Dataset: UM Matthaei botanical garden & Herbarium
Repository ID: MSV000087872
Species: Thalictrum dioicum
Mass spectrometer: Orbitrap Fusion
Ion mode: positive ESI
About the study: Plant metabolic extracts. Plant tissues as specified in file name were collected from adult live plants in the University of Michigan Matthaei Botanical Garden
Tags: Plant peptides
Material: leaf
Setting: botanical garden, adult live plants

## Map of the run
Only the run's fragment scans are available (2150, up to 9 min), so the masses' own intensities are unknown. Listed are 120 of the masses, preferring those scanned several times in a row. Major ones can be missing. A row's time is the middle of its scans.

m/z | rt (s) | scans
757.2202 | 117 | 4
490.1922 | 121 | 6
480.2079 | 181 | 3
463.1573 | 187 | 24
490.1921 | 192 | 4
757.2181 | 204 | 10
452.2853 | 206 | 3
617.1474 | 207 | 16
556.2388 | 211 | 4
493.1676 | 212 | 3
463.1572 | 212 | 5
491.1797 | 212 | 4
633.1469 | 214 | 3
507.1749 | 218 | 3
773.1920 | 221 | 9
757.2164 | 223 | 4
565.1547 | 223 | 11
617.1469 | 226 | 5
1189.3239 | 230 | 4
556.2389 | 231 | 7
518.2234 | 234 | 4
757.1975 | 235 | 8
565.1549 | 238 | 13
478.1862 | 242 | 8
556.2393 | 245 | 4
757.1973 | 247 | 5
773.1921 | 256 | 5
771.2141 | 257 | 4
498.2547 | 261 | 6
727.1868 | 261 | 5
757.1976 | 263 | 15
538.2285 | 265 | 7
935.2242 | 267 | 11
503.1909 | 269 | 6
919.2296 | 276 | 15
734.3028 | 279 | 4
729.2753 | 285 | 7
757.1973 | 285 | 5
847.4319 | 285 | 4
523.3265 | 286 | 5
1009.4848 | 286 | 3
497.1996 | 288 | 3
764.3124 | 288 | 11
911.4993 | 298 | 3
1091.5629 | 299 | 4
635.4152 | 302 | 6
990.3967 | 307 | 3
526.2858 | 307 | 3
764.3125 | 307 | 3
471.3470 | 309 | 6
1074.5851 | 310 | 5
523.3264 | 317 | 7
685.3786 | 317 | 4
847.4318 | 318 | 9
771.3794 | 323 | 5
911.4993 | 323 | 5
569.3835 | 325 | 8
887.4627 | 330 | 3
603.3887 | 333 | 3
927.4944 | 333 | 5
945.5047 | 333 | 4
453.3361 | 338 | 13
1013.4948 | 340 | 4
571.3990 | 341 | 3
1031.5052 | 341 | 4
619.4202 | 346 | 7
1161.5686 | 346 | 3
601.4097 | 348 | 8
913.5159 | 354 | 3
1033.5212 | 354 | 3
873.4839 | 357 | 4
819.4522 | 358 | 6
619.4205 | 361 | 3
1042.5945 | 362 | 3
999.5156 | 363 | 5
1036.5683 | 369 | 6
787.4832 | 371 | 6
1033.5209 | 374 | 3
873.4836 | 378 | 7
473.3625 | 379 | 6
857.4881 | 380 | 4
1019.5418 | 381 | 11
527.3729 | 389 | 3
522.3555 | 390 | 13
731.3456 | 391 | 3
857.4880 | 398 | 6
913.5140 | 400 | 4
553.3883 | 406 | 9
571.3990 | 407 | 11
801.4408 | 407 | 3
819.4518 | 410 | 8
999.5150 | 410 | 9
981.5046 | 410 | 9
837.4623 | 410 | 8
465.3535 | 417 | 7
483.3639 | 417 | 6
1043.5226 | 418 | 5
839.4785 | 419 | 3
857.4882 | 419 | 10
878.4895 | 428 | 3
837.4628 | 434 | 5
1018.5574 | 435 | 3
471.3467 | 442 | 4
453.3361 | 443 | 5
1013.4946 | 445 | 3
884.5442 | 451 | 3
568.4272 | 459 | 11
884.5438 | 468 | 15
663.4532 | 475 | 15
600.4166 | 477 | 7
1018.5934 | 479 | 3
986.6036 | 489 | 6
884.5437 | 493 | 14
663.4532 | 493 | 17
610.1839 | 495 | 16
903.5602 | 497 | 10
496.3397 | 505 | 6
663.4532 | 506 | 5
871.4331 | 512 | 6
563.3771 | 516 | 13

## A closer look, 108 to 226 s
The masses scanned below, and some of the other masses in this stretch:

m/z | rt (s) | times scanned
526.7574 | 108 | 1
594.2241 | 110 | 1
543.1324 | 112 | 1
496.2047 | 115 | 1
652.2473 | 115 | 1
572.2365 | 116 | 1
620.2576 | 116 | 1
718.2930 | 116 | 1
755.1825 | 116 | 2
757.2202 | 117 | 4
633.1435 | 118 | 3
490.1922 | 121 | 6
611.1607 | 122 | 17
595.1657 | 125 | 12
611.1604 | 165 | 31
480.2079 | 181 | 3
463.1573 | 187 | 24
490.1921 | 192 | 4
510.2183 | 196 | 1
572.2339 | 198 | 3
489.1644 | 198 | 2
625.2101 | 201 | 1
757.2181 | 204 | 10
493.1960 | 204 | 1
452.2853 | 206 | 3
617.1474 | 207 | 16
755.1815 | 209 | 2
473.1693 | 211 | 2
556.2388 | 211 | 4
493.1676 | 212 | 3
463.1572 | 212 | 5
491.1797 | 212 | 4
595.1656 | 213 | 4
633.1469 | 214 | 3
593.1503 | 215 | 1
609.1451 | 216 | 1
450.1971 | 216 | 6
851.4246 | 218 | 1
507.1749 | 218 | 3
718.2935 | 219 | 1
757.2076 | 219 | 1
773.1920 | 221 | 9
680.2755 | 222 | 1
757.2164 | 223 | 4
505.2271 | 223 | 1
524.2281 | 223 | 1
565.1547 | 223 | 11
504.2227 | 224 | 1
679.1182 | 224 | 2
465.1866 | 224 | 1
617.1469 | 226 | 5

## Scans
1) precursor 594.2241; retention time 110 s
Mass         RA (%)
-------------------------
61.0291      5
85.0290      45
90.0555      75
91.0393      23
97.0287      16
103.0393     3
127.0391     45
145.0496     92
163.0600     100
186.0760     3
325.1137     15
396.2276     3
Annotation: Ion formula C21H40NO18+; adduct and structure open.
Peaks: 61.0291 C2H5O2+; 85.0290 C4H5O2+; 91.0393 C3H7O3+; 97.0287 C5H5O2+; 163.0600 C6H11O5+; 325.1137 C12H21O10+

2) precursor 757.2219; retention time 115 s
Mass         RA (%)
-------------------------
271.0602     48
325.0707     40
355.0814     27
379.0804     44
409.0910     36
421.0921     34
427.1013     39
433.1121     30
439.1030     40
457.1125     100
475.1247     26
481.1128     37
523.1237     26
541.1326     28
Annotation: Ion formula C33H41O20+; adduct and structure open.
Peaks: 271.0602 C15H11O5+; 325.0707 C18H13O6+; 355.0814 C19H15O7+; 379.0804 C21H15O7+; 409.0910 C22H17O8+; 427.1013 C22H19O9+; 433.1121 C21H21O10+; 439.1030 C23H19O9+; 457.1125 C23H21O10+; 475.1247 C23H23O11+

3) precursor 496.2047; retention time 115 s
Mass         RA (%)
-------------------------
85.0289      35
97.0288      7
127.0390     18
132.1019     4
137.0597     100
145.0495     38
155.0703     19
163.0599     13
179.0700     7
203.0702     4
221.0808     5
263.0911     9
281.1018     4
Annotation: C20H34NO13+; most likely C20H30O13 as [M+NH4]+. No structure assigned.
Peaks: 85.0289 C4H5O2+; 97.0288 C5H5O2+; 137.0597 C8H9O2+; 155.0703 C8H11O3+; 163.0599 C6H11O5+; 179.0700 C10H11O3+; 203.0702 C12H11O3+; 221.0808 C12H13O4+; 263.0911 C14H15O5+

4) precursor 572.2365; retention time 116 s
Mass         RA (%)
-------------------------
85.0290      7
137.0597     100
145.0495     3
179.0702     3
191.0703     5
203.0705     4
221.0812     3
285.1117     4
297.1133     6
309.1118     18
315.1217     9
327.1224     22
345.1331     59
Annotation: C26H38NO13+; most likely C26H34O13 as [M+NH4]+. No structure assigned.
Possible structures for C26H34O13 [M+NH4]+ (probability): COc1cc(C2OCC(O)(Cc3ccc(OC4OC(CO)C(O)C(O)C4O)c(OC)c3)C2(O)CO)ccc1O 0.06; COc1cc(CC2(O)COC(c3ccc(OC4OC(CO)C(O)C(O)C4O)c(OC)c3)C2(O)CO)ccc1O 0.04; something else 0.90
Peaks: 85.0290 C4H5O2+; 137.0597 C8H9O2+; 191.0703 C11H11O3+; 297.1133 C18H17O4+; 309.1118 C19H17O4+; 315.1217 C18H19O5+; 345.1331 C19H21O6+

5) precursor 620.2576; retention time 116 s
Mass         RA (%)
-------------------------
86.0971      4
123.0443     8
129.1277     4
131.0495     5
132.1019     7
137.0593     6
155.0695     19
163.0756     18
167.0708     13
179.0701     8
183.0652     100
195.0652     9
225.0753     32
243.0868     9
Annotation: C27H42NO15+; most likely C27H38O15 as [M+NH4]+. No structure assigned.
Possible structures for C27H38O15 [M+NH4]+ (probability): COc1cc(C(O)C(CO)Oc2c(OC)cc(C(O)C(O)CO)cc2OC)ccc1OC1OC(CO)C(O)C(O)C1O (in silico) 0.09; COc1cc(C(OC2OC(CO)C(O)C(O)C2O)C(CO)Oc2c(OC)cc(C(O)C(O)CO)cc2OC)ccc1O (in silico) 0.05; something else 0.86
Peaks: 123.0443 C7H7O2+; 129.1277 C8H17O+; 131.0495 C9H7O+; 137.0593 C8H9O2+; 155.0695 C8H11O3+; 163.0756 C10H11O2+; 167.0708 C9H11O3+; 179.0701 C10H11O3+; 183.0652 C9H11O4+; 195.0652 C10H11O4+; 225.0753 C11H13O5+; 243.0868 C11H15O6+

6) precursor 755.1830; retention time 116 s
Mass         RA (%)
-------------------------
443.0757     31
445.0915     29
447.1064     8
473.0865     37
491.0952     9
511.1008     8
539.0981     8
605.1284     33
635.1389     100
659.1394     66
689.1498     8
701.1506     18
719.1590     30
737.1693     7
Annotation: Ion formula probably C36H35O18+.
Peaks: 443.0757 C25H15O8+; 445.0915 C25H17O8+; 447.1064 C25H19O8+; 473.0865 C26H17O9+; 511.1008 C29H19O9+; 605.1284 C31H25O13+; 635.1389 C32H27O14+; 659.1394 C34H27O14+; 689.1498 C35H29O15+; 701.1506 C36H29O15+; 719.1590 C36H31O16+; 737.1693 C36H33O17+

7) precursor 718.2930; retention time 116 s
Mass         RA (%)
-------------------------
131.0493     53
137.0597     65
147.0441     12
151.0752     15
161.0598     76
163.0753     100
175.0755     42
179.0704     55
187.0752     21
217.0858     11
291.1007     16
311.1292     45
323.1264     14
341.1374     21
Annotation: C32H48NO17+; most likely C32H44O17 as [M+NH4]+. No structure assigned.
Possible structures for C32H44O17 [M+NH4]+ (probability): COc1cc(C=CCOC2OC(CO)C(O)C(O)C2O)ccc1OC(CO)C(O)c1ccc(OC2OC(CO)C(O)C(O)C2O)c(OC)c1 0.14; COc1cc(C=CCO)ccc1OC(CO)C(OC1OC(CO)C(O)C(O)C1O)c1ccc(OC2OC(CO)C(O)C(O)C2O)c(OC)c1 (in silico) 0.03; something else 0.83
Peaks: 131.0493 C9H7O+; 137.0597 C8H9O2+; 147.0441 C9H7O2+; 151.0752 C9H11O2+; 161.0598 C10H9O2+; 163.0753 C10H11O2+; 175.0755 C11H11O2+; 179.0704 C10H11O3+; 187.0752 C12H11O2+; 217.0858 C13H13O3+; 291.1007 C19H15O3+; 311.1292 C19H19O4+; 341.1374 C20H21O5+

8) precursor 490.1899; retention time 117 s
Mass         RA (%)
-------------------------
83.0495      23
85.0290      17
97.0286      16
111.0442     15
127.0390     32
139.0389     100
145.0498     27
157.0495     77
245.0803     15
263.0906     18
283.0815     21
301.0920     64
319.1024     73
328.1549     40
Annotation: Ion formula C21H32NO12+; adduct and structure open.
Peaks: 83.0495 C5H7O+; 85.0290 C4H5O2+; 97.0286 C5H5O2+; 111.0442 C6H7O2+; 139.0389 C7H7O3+; 157.0495 C7H9O4+; 245.0803 C14H13O4+; 263.0906 C14H15O5+; 283.0815 C13H15O7+; 301.0920 C13H17O8+; 319.1024 C13H19O9+; 328.1549 C19H22NO4+

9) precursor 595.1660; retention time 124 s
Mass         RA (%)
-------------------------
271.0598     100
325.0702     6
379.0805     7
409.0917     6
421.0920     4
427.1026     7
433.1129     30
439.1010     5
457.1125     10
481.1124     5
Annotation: Ion formula C27H31O15+; adduct and structure open.
Peaks: 271.0598 C15H11O5+; 325.0702 C18H13O6+; 427.1026 C22H19O9+; 433.1129 C21H21O10+; 457.1125 C23H21O10+; 481.1124 C25H21O10+

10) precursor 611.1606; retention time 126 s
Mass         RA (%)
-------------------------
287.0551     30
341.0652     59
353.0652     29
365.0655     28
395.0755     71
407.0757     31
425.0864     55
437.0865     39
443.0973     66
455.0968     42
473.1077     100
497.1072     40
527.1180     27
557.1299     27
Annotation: Ion formula C27H31O16+; adduct and structure open.
Peaks: 287.0551 C15H11O6+; 341.0652 C18H13O7+; 353.0652 C19H13O7+; 443.0973 C22H19O10+; 473.1077 C23H21O11+; 497.1072 C25H21O11+; 527.1180 C26H23O12+; 557.1299 C27H25O13+

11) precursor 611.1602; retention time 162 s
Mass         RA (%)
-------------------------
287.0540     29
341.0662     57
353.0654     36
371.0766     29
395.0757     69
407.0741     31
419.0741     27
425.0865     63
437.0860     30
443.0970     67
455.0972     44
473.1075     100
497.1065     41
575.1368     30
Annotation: Ion formula C27H31O16+; adduct and structure open.
Peaks: 287.0540 C15H11O6+; 341.0662 C18H13O7+; 353.0654 C19H13O7+; 371.0766 C19H15O8+; 443.0970 C22H19O10+; 473.1075 C23H21O11+; 497.1065 C25H21O11+

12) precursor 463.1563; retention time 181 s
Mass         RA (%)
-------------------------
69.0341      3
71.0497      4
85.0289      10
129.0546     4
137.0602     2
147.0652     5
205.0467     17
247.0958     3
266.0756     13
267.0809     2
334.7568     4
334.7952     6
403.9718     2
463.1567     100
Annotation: Tentatively COc1cc(C(O)C(CO)Oc2c(OC)cc(C(O)C(O)CO)cc2OC)ccc1O (C21H28O10, [M+Na]+). This scan alone may not settle the call.
Possible structures for C21H28O10 [M+Na]+ (probability): COc1cc(C(O)C(CO)Oc2c(OC)cc(C(O)C(O)CO)cc2OC)ccc1O 0.55; something else 0.45
Peaks: 69.0341 C4H5O+; 71.0497 C4H7O+; 85.0289 C4H5O2+; 129.0546 C6H9O3+; 137.0602 C8H9O2+; 147.0652 C6H11O4+; 205.0467 C9H10NaO4+; 247.0958 C14H15O4+; 266.0756 C11H15NaO6+•; 463.1567 C21H28NaO10+ (precursor)

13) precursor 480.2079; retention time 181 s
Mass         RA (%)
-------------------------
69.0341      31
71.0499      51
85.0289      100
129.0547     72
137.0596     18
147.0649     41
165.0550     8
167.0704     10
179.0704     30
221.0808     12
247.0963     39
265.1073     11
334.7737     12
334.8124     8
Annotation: C20H34NO12+; most likely C20H30O12 as [M+NH4]+. No structure assigned.
Possible structures for C20H30O12 [M+NH4]+ (probability): Forsythoside E, CC1OC(OCC2OC(OCCc3ccc(O)c(O)c3)C(O)C(O)C2O)C(O)C(O)C1O 0.20; CC1OC(OC2C(OCCc3ccc(O)c(O)c3)OC(CO)C(O)C2O)C(O)C(O)C1O 0.11; Verbasoside, CC1OC(OC2C(O)C(CO)OC(OCCc3ccc(O)c(O)c3)C2O)C(O)C(O)C1O 0.11; something else 0.58
Peaks: 69.0341 C4H5O+; 71.0499 C4H7O+; 85.0289 C4H5O2+; 129.0547 C6H9O3+; 137.0596 C8H9O2+; 147.0649 C6H11O4+; 165.0550 C9H9O3+; 167.0704 C9H11O3+; 179.0704 C10H11O3+; 221.0808 C12H13O4+; 247.0963 C14H15O4+

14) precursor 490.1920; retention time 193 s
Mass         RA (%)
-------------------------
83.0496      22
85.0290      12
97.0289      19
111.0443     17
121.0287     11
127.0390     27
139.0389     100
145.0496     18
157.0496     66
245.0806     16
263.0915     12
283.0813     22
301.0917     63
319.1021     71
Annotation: C21H32NO12+; most likely C21H28O12 as [M+NH4]+. No structure assigned.
Peaks: 83.0496 C5H7O+; 85.0290 C4H5O2+; 97.0289 C5H5O2+; 111.0443 C6H7O2+; 121.0287 C7H5O2+; 139.0389 C7H7O3+; 157.0496 C7H9O4+; 245.0806 C14H13O4+; 263.0915 C14H15O5+; 283.0813 C13H15O7+; 301.0917 C13H17O8+; 319.1021 C13H19O9+

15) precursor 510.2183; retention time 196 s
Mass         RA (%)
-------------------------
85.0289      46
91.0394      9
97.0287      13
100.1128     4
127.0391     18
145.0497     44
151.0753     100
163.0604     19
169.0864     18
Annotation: C21H36NO13+; most likely C21H32O13 as [M+NH4]+. No structure assigned.
Peaks: 85.0289 C4H5O2+; 91.0394 C3H7O3+; 97.0287 C5H5O2+; 151.0753 C9H11O2+; 163.0604 C6H11O5+; 169.0864 C9H13O3+

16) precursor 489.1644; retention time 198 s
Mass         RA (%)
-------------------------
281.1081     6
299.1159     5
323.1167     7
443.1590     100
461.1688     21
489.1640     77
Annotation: Mass differences fit CO to 461.1688, CH2O2 to 443.1590.

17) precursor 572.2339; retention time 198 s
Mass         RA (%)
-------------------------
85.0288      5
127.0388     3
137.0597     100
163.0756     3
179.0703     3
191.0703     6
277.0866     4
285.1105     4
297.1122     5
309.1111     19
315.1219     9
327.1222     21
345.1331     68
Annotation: C26H38NO13+; most likely C26H34O13 as [M+NH4]+. No structure assigned.
Possible structures for C26H34O13 [M+NH4]+ (probability): COc1cc(C2OCC(O)(Cc3ccc(OC4OC(CO)C(O)C(O)C4O)c(OC)c3)C2(O)CO)ccc1O 0.06; COc1cc(CC2(O)COC(c3ccc(OC4OC(CO)C(O)C(O)C4O)c(OC)c3)C2(O)CO)ccc1O 0.04; something else 0.90
Peaks: 85.0288 C4H5O2+; 137.0597 C8H9O2+; 191.0703 C11H11O3+; 277.0866 C18H13O3+; 297.1122 C18H17O4+; 309.1111 C19H17O4+; 315.1219 C18H19O5+; 345.1331 C19H21O6+

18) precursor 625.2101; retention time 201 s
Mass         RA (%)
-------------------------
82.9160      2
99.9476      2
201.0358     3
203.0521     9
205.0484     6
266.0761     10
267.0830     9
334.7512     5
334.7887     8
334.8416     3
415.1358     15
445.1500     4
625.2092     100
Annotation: Ion formula probably C27H38NaO15+. Another ion of the same compound would help confirm this.
Peaks: 203.0521 C6H12NaO6+; 266.0761 C11H15NaO6+•; 267.0830 C11H16NaO6+; 415.1358 C20H24NaO8+; 625.2092 C27H38NaO15+ (precursor)

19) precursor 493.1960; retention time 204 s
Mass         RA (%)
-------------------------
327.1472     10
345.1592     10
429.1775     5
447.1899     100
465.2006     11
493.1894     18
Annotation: Mass differences fit CO to 465.2006, CH2O2 to 447.1899. Ranked ion formulas (unconfirmed): C27H29N2O7+ 0.81. Top candidate: [M+H]+ of C27H28N2O7. Assuming C27H29N2O7+: assigned ions: 465.2006 C26H29N2O6+, 447.1899 C26H27N2O5+, 345.1592 C22H21N2O2+.

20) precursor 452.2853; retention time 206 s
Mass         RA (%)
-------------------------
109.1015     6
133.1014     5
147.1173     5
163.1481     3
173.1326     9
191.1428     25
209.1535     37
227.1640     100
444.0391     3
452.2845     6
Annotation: C21H42NO9+; most likely C21H38O9 as [M+NH4]+. No structure assigned.
Peaks: 109.1015 C8H13+; 191.1428 C13H19O+; 209.1535 C13H21O2+; 227.1640 C13H23O3+; 452.2845 C21H42NO9+ (precursor)

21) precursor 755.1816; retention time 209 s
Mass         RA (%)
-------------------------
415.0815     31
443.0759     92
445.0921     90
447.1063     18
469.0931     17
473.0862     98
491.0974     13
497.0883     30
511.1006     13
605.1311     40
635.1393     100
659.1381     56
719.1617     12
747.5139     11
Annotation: Ion formula probably C36H35O18+.
Peaks: 415.0815 C24H15O7+; 443.0759 C25H15O8+; 445.0921 C25H17O8+; 447.1063 C25H19O8+; 469.0931 C27H17O8+; 473.0862 C26H17O9+; 491.0974 C26H19O10+; 497.0883 C28H17O9+; 511.1006 C29H19O9+; 605.1311 C31H25O13+; 635.1393 C32H27O14+; 659.1381 C34H27O14+; 719.1617 C36H31O16+

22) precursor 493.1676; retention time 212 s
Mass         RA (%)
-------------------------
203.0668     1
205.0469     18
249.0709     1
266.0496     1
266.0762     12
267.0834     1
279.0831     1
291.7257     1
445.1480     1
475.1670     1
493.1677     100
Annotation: C22H30NaO11+; most likely C22H30O11 as [M+Na]+. No structure assigned.
Possible structures for C22H30O11 [M+Na]+ (probability): COc1cc(C(O)C(CO)Oc2c(OC)cc(C(O)C(O)CO)cc2OC)cc(OC)c1O (in silico) 0.18; something else 0.82
Peaks: 205.0469 C9H10NaO4+; 266.0762 C11H15NaO6+•; 267.0834 C11H16NaO6+; 445.1480 C21H26NaO9+; 493.1677 C22H30NaO11+ (precursor)

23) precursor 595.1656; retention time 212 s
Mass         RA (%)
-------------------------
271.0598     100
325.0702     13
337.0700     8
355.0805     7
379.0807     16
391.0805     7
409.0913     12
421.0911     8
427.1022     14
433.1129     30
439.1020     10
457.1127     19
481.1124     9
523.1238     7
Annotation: Ion formula C27H31O15+; adduct and structure open.
Peaks: 271.0598 C15H11O5+; 325.0702 C18H13O6+; 337.0700 C19H13O6+; 355.0805 C19H15O7+; 427.1022 C22H19O9+; 433.1129 C21H21O10+; 457.1127 C23H21O10+; 481.1124 C25H21O10+; 523.1238 C27H23O11+

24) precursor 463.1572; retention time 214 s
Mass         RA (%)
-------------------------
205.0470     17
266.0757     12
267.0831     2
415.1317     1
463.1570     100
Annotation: Tentatively COc1cc(C(O)C(CO)Oc2c(OC)cc(C(O)C(O)CO)cc2OC)ccc1O (C21H28O10, [M+Na]+).
Possible structures for C21H28O10 [M+Na]+ (probability): COc1cc(C(O)C(CO)Oc2c(OC)cc(C(O)C(O)CO)cc2OC)ccc1O 0.61; something else 0.39
Peaks: 205.0470 C9H10NaO4+; 266.0757 C11H15NaO6+•; 267.0831 C11H16NaO6+; 463.1570 C21H28NaO10+ (precursor)

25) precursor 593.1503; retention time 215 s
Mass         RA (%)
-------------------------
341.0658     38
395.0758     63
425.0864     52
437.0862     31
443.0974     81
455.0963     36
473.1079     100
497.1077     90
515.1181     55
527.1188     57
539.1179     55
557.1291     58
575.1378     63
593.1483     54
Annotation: C27H29O15+; most likely C27H28O15 as [M+H]+. No structure assigned.
Peaks: 341.0658 C18H13O7+; 395.0758 C21H15O8+; 425.0864 C22H17O9+; 443.0974 C22H19O10+; 455.0963 C23H19O10+; 473.1079 C23H21O11+; 497.1077 C25H21O11+; 515.1181 C25H23O12+; 527.1188 C26H23O12+; 539.1179 C27H23O12+; 557.1291 C27H25O13+; 575.1378 C27H27O14+; 593.1483 C27H29O15+ (precursor)

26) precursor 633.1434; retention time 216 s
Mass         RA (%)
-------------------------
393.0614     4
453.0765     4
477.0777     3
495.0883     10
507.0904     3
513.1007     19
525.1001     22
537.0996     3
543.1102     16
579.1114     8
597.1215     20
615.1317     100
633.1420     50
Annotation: Luteolin 6-C-glucoside 8-C-arabinoside, O=c1cc(-c2ccc(O)c(O)c2)oc2c(C3OC(CO)C(O)C(O)C3O)c(O)c(C3OC(CO)C(O)C(O)C3O)c(O)c12 or a close isomer (C27H30O16, [M+Na]+).
Possible structures for C27H30O16 [M+Na]+ (probability): Luteolin 6-C-glucoside 8-C-arabinoside, O=c1cc(-c2ccc(O)c(O)c2)oc2c(C3OC(CO)C(O)C(O)C3O)c(O)c(C3OC(CO)C(O)C(O)C3O)c(O)c12 0.29; something else 0.71
Peaks: 495.0883 C23H20NaO11+; 513.1007 C23H22NaO12+; 525.1001 C24H22NaO12+; 543.1102 C24H24NaO13+; 615.1317 C27H28NaO15+; 633.1420 C27H30NaO16+ (precursor)

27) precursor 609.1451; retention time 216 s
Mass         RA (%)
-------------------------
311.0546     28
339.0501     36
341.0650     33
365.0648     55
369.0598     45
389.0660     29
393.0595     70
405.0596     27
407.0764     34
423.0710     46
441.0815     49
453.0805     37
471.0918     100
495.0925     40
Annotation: C27H29O16+; most likely C27H28O16 as [M+H]+. No structure assigned.
Peaks: 311.0546 C17H11O6+; 339.0501 C18H11O7+; 341.0650 C18H13O7+; 365.0648 C20H13O7+; 369.0598 C19H13O8+; 441.0815 C22H17O10+; 471.0918 C23H19O11+; 495.0925 C25H19O11+

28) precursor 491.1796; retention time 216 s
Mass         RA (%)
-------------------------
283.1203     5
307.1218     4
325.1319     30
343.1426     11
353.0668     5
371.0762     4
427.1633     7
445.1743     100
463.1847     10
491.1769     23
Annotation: Mass differences fit CO to 463.1847, CH2O2 to 445.1743.

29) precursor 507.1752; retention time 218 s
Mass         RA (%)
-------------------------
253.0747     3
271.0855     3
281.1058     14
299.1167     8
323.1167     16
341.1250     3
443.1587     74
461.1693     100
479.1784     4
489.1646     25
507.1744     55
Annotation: Mass differences fit H2O to 489.1646, CH2O2 to 461.1693, CH2O2 + H2O to 443.1587. Ranked ion formulas (unconfirmed): C19H31N4O10S+ 0.45; C25H28N2NaO8+ 0.16.

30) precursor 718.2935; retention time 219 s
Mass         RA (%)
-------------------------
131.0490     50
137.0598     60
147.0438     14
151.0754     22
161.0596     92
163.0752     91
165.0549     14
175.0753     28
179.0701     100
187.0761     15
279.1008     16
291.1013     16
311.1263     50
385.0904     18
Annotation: C32H48NO17+; most likely C32H44O17 as [M+NH4]+. No structure assigned.
Possible structures for C32H44O17 [M+NH4]+ (probability): COc1cc(C=CCOC2OC(CO)C(O)C(O)C2O)ccc1OC(CO)C(O)c1ccc(OC2OC(CO)C(O)C(O)C2O)c(OC)c1 0.14; COc1cc(C=CCO)ccc1OC(CO)C(OC1OC(CO)C(O)C(O)C1O)c1ccc(OC2OC(CO)C(O)C(O)C2O)c(OC)c1 (in silico) 0.03; something else 0.83
Peaks: 131.0490 C9H7O+; 137.0598 C8H9O2+; 147.0438 C9H7O2+; 151.0754 C9H11O2+; 161.0596 C10H9O2+; 163.0752 C10H11O2+; 165.0549 C9H9O3+; 175.0753 C11H11O2+; 179.0701 C10H11O3+; 187.0761 C12H11O2+; 279.1008 C18H15O3+; 291.1013 C19H15O3+; 385.0904 C20H17O8+

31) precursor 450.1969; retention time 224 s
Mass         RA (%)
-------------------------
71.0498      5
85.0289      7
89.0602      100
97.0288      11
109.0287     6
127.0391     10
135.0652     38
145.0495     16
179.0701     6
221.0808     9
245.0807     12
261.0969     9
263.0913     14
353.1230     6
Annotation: C19H32NO11+; most likely C19H28O11 as [M+NH4]+. No structure assigned.
Possible structures for C19H28O11 [M+NH4]+ (probability): CC(O)C(C)(O)C(=O)OCC1OC(OCCc2ccc(O)c(O)c2)C(O)C(O)C1O (in silico) 0.16; something else 0.84
Peaks: 71.0498 C4H7O+; 85.0289 C4H5O2+; 89.0602 C4H9O2+; 97.0288 C5H5O2+; 109.0287 C6H5O2+; 135.0652 C5H11O4+; 179.0701 C10H11O3+; 221.0808 C12H13O4+; 245.0807 C14H13O4+; 261.0969 C11H17O7+; 353.1230 C17H21O8+

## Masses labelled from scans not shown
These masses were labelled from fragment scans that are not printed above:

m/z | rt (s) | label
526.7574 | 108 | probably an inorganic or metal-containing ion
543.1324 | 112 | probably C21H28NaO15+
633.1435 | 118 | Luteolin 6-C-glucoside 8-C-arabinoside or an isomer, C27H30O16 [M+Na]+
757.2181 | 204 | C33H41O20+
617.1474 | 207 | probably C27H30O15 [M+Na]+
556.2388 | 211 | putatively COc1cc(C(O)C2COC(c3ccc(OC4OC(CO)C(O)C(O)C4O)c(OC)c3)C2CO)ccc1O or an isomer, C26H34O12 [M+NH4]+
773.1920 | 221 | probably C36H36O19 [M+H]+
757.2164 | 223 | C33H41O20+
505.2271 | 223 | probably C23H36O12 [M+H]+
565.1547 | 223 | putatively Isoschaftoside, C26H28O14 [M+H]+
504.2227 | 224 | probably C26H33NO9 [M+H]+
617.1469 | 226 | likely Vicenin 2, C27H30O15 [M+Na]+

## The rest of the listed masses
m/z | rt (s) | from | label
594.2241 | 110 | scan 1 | C21H40NO18+
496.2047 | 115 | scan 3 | probably C20H30O13 [M+NH4]+
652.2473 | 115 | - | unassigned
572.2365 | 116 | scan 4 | probably C26H34O13 [M+NH4]+
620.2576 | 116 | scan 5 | probably C27H38O15 [M+NH4]+
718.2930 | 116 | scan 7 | probably C32H44O17 [M+NH4]+
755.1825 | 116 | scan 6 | tentatively C36H35O18+
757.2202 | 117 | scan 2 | C33H41O20+
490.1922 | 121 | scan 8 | C21H32NO12+
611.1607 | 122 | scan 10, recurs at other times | C27H31O16+ (perhaps background, or a peak's tail)
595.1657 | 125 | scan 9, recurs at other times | C27H31O15+ (perhaps background, or a peak's tail)
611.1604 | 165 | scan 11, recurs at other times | C27H31O16+ (perhaps background, or a peak's tail)
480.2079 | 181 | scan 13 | probably C20H30O12 [M+NH4]+
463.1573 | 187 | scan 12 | tentatively COc1cc(C(O)C(CO)Oc2c(OC)cc(C(O)C(O)CO)cc2OC)ccc1O, C21H28O10 [M+Na]+
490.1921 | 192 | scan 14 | probably C21H28O12 [M+NH4]+
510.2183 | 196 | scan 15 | probably C21H32O13 [M+NH4]+
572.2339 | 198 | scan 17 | probably C26H34O13 [M+NH4]+
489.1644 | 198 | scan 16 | unassigned
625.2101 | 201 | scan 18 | tentatively C27H38NaO15+
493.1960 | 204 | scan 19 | unassigned
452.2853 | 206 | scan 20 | probably C21H38O9 [M+NH4]+
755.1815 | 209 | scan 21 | tentatively C36H35O18+
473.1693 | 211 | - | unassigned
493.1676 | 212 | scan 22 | probably C22H30O11 [M+Na]+
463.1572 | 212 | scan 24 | tentatively COc1cc(C(O)C(CO)Oc2c(OC)cc(C(O)C(O)CO)cc2OC)ccc1O, C21H28O10 [M+Na]+
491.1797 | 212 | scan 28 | unassigned
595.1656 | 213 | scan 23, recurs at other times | C27H31O15+ (perhaps background, or a peak's tail)
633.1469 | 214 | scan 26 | Luteolin 6-C-glucoside 8-C-arabinoside or an isomer, C27H30O16 [M+Na]+
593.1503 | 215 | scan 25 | probably C27H28O15 [M+H]+
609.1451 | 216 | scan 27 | probably C27H28O16 [M+H]+
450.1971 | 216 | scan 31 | probably C19H28O11 [M+NH4]+
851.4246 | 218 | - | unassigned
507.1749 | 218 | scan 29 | unassigned
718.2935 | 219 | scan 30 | probably C32H44O17 [M+NH4]+
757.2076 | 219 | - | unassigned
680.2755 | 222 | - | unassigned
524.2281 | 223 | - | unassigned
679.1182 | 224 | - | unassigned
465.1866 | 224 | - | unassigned